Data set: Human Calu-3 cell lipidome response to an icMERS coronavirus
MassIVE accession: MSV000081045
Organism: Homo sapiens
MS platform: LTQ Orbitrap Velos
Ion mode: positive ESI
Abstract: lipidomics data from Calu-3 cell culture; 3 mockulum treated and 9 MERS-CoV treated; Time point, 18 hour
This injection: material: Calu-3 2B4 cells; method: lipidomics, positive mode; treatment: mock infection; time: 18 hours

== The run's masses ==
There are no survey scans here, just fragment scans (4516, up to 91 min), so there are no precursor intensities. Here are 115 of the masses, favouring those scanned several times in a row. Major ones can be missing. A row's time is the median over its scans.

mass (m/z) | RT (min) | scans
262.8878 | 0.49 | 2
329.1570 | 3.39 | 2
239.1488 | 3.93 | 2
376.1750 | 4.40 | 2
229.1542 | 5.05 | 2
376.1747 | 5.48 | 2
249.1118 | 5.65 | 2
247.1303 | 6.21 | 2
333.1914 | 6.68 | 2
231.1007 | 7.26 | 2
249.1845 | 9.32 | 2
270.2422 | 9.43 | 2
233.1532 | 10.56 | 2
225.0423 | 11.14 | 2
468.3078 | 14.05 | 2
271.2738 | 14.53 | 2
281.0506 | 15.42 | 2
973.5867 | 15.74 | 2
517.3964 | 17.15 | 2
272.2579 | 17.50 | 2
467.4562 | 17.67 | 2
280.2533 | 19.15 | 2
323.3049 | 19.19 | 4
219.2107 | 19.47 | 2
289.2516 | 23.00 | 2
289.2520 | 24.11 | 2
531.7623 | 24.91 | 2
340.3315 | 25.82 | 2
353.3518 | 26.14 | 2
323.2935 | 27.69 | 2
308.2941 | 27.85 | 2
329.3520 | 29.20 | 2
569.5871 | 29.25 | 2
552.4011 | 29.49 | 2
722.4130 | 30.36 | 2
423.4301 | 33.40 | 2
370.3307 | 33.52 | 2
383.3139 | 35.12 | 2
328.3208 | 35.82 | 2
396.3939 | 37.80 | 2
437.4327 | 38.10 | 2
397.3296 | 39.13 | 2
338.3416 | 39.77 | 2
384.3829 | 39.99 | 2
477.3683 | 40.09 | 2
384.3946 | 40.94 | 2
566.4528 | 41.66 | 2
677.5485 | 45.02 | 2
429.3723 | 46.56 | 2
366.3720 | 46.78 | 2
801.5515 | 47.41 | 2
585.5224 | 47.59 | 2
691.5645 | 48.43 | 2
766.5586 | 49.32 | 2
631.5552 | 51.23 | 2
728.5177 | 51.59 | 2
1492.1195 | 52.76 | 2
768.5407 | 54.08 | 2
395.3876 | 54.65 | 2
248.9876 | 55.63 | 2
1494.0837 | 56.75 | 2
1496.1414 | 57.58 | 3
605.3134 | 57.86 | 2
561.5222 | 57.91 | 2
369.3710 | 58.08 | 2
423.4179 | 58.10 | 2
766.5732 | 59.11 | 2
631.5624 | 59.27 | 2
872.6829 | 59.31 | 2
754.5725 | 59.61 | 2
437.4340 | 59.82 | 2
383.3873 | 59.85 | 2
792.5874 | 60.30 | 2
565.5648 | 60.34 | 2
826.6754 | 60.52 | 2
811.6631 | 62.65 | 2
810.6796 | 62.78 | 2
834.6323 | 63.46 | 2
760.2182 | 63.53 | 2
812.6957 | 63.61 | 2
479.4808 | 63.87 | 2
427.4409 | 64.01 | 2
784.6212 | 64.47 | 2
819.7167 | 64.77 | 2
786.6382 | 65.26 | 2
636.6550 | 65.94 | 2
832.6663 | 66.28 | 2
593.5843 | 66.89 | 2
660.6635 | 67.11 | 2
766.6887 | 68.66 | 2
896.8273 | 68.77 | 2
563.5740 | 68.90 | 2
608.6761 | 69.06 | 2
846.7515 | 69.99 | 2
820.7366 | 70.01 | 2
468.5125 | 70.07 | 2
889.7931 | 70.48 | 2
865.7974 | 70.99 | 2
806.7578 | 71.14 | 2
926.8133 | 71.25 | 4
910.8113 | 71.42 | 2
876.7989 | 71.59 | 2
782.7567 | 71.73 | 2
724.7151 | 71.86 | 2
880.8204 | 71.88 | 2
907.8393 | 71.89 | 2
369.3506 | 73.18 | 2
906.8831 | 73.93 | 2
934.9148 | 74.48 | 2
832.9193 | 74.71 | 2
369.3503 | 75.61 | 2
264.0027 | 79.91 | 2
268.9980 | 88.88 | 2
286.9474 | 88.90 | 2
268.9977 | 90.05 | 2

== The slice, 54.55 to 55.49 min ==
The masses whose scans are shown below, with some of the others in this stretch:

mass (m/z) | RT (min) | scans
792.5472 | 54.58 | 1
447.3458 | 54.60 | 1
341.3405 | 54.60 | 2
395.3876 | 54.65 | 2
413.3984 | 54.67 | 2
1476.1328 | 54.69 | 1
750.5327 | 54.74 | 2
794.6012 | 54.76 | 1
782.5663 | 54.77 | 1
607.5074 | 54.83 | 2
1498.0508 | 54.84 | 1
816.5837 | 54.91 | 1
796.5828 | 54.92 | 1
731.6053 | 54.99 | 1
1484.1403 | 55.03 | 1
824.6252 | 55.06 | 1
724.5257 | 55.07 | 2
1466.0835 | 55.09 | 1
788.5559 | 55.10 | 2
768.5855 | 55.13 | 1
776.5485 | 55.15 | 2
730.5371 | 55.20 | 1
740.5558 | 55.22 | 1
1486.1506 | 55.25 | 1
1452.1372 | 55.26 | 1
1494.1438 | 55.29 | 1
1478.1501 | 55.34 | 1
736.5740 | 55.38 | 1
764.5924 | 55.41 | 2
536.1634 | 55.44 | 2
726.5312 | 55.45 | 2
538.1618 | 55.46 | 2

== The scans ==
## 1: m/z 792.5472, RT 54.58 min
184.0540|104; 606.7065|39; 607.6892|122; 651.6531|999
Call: Ion formula probably C45H79NO8P+. A better scan would help confirm this. Much of the strong signal is not assigned to this ion.

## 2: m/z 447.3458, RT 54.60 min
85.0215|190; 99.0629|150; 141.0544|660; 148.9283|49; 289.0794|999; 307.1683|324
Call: Ion formula probably C28H47O4+. A better scan would help confirm this. Much of the strong signal is not assigned to this ion.

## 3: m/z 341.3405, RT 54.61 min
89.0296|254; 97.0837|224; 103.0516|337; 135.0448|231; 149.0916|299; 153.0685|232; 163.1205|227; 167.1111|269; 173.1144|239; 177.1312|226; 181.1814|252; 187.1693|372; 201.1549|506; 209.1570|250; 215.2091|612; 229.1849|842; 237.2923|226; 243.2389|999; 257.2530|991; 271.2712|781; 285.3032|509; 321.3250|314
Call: Ion formula probably C22H45O2+. Much of the strong signal is not assigned to this ion.

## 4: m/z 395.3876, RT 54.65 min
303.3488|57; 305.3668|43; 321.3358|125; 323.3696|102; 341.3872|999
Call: Ion formula probably C26H51O2+. A better scan would help confirm this. Much of the strong signal is not assigned to this ion.

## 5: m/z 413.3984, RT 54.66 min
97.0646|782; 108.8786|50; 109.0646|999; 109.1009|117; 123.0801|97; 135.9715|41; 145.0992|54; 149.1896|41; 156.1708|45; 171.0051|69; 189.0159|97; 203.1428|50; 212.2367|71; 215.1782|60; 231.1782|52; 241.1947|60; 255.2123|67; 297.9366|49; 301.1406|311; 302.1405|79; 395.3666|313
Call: Ion formula probably C26H53O3+. Another ion of the same compound would help confirm this.
Peak formulas, by exact mass:
97.0646 C6H9O+
109.0646 C7H9O+
109.1009 C8H13+
123.0801 C8H11O+

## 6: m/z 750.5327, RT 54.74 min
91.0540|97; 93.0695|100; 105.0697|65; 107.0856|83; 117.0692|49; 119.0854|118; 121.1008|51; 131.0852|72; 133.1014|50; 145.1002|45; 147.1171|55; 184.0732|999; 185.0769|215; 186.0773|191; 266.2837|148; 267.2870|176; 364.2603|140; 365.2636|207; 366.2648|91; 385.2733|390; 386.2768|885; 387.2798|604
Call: By mass alone: 147.1171 C11H15+, 131.0852 C10H11+, 121.1008 C9H13+, 119.0854 C9H11+, 107.0856 C8H11+, 105.0697 C8H9+, 93.0695 C7H9+, 91.0540 C7H7+.

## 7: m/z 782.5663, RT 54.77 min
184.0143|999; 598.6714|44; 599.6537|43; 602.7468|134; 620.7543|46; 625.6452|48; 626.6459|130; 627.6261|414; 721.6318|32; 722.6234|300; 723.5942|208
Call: The ion is C44H81NO8P+. A better scan would help confirm this.

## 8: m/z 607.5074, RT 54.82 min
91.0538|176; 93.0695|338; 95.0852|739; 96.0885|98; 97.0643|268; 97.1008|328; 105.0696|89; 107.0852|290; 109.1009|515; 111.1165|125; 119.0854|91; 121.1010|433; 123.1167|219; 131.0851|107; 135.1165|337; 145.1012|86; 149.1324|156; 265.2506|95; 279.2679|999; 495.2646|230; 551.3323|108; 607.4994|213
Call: Ion formula probably C41H67O3+.
Peak formulas, by exact mass:
91.0538 C7H7+
93.0695 C7H9+
95.0852 C7H11+
97.0643 C6H9O+
97.1008 C7H13+
105.0696 C8H9+
107.0852 C8H11+
109.1009 C8H13+
111.1165 C8H15+
119.0854 C9H11+
121.1010 C9H13+
123.1167 C9H15+
131.0851 C10H11+
135.1165 C10H15+
145.1012 C11H13+
149.1324 C11H17+
279.2679 C19H35O+

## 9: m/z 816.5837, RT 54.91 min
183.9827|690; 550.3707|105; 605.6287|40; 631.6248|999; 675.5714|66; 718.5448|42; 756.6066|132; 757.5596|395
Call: Ion formula probably C46H84NNaO7P+. Another ion of the same compound would help confirm this.

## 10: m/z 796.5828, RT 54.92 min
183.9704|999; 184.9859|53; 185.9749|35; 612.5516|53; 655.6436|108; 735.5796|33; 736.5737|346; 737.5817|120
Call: Ion formula probably C45H83NO8P+. A better scan would help confirm this. Much of the strong signal is not assigned to this ion.

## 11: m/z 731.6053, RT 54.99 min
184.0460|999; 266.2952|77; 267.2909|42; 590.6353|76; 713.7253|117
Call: Ion formula probably C41H84N2O6P+. A better scan would help confirm this.

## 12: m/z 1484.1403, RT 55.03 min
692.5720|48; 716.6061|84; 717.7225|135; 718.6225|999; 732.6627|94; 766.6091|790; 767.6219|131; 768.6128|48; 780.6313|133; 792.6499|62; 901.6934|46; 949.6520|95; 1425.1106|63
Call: Ion formula probably C84H161N2O14P2+. Another ion of the same compound would help confirm this. Much of the strong signal is not assigned to this ion.

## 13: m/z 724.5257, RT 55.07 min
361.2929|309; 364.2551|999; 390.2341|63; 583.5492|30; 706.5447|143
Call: Ion formula probably C41H75NO7P+.

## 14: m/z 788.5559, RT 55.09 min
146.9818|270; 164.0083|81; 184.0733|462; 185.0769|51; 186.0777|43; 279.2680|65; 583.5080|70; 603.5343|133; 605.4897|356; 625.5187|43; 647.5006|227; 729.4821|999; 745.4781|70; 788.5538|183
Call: Probably PC O-36:5, C44H80NO7P, as [M+Na]+.
Peak formulas, by exact mass:
146.9818 C2H5NaO4P+
164.0083 C2H8NNaO4P+
279.2680 C19H35O+
729.4821 C41H71NaO7P+
788.5538 precursor

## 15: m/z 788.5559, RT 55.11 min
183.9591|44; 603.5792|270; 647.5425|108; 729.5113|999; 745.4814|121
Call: Ion formula probably C44H80NNaO7P+. A better scan would help confirm this.

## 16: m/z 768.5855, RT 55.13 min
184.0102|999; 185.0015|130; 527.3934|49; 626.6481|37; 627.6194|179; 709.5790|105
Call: Ion formula probably C44H83NO7P+. A better scan would help confirm this. Much of the strong signal is not assigned to this ion.

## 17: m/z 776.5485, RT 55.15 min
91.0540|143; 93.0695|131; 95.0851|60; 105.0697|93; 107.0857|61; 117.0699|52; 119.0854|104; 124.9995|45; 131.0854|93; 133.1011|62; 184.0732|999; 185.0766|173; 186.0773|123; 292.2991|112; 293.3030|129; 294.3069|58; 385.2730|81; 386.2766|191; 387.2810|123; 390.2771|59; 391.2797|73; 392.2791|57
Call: By mass alone: 133.1011 C10H13+, 131.0854 C10H11+, 119.0854 C9H11+, 117.0699 C9H9+, 107.0857 C8H11+, 105.0697 C8H9+, 95.0851 C7H11+, 93.0695 C7H9+, 91.0540 C7H7+.

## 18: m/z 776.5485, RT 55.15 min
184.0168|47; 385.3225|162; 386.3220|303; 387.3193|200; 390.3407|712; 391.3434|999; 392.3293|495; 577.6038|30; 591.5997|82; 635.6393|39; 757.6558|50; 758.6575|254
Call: Ion formula probably C45H77NO7P+. The selected precursor is its M+2 isotope peak.

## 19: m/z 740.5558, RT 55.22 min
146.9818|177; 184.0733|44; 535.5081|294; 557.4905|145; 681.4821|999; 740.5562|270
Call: A weak lead: PC O-32:1, C40H80NO7P, [M+Na]+.
Peak formulas, by exact mass:
146.9818 C2H5NaO4P+
535.5081 C35H67O3+
681.4821 C37H71NaO7P+
740.5562 precursor

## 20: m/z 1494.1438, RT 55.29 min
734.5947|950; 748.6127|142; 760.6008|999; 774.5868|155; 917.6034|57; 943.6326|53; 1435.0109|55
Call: Ion formula probably C80H164N2NaO16P2+. Another ion of the same compound would help confirm this. Much of the strong signal is not assigned to this ion.

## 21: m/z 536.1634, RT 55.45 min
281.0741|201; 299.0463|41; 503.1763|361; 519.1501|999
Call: Reads as siloxane background ion. A better scan would help confirm this.

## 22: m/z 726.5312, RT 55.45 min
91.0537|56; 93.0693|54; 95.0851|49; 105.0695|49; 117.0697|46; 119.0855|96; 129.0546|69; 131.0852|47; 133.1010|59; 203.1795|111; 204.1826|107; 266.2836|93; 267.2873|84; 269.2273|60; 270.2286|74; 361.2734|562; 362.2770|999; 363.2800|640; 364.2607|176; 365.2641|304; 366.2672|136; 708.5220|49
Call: Ion formula probably C41H75NO7P+. The selected precursor is its M+2 isotope peak.

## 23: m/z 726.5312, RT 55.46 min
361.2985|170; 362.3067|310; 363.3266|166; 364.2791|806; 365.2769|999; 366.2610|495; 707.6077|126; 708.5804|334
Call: Ion formula probably C41H75NO7P+. The selected precursor is its M+2 isotope peak.

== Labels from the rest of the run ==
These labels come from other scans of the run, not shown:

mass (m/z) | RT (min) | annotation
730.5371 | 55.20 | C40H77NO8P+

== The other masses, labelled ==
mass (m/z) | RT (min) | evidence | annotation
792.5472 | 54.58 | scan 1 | tentatively C45H79NO8P+ (the spectrum may be mixed)
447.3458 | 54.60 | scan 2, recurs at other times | tentatively C28H47O4+ (the spectrum may be mixed) (perhaps background, or a peak's tail)
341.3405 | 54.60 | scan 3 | tentatively C22H45O2+ (the spectrum may be mixed)
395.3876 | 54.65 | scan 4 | tentatively C26H51O2+ (the spectrum may be mixed)
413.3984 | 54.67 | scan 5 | tentatively C26H53O3+
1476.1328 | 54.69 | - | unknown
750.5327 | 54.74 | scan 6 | unknown
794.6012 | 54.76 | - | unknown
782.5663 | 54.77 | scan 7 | probably C44H81NO8P+
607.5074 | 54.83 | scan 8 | tentatively C41H67O3+
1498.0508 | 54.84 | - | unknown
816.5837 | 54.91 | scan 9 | tentatively C46H84NNaO7P+
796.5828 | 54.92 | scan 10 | tentatively C45H83NO8P+ (the spectrum may be mixed)
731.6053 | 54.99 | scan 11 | tentatively C41H84N2O6P+
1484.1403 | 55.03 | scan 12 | tentatively C84H161N2O14P2+ (the spectrum may be mixed)
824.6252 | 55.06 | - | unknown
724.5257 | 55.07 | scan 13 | tentatively C41H75NO7P+
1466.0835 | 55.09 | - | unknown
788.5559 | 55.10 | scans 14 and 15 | likely PC O-36:5, C44H80NO7P [M+Na]+
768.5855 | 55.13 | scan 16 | tentatively C44H83NO7P+ (the spectrum may be mixed)
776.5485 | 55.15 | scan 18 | perhaps an isotope peak of C45H77NO7P+
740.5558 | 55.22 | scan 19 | tentatively PC O-32:1, C40H80NO7P [M+Na]+
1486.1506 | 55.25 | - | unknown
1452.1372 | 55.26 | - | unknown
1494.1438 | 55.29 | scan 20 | tentatively C80H164N2NaO16P2+ (the spectrum may be mixed)
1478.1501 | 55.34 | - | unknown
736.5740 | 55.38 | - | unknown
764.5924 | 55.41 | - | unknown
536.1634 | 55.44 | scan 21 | probably a siloxane background ion
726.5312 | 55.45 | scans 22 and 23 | perhaps an isotope peak of C41H75NO7P+
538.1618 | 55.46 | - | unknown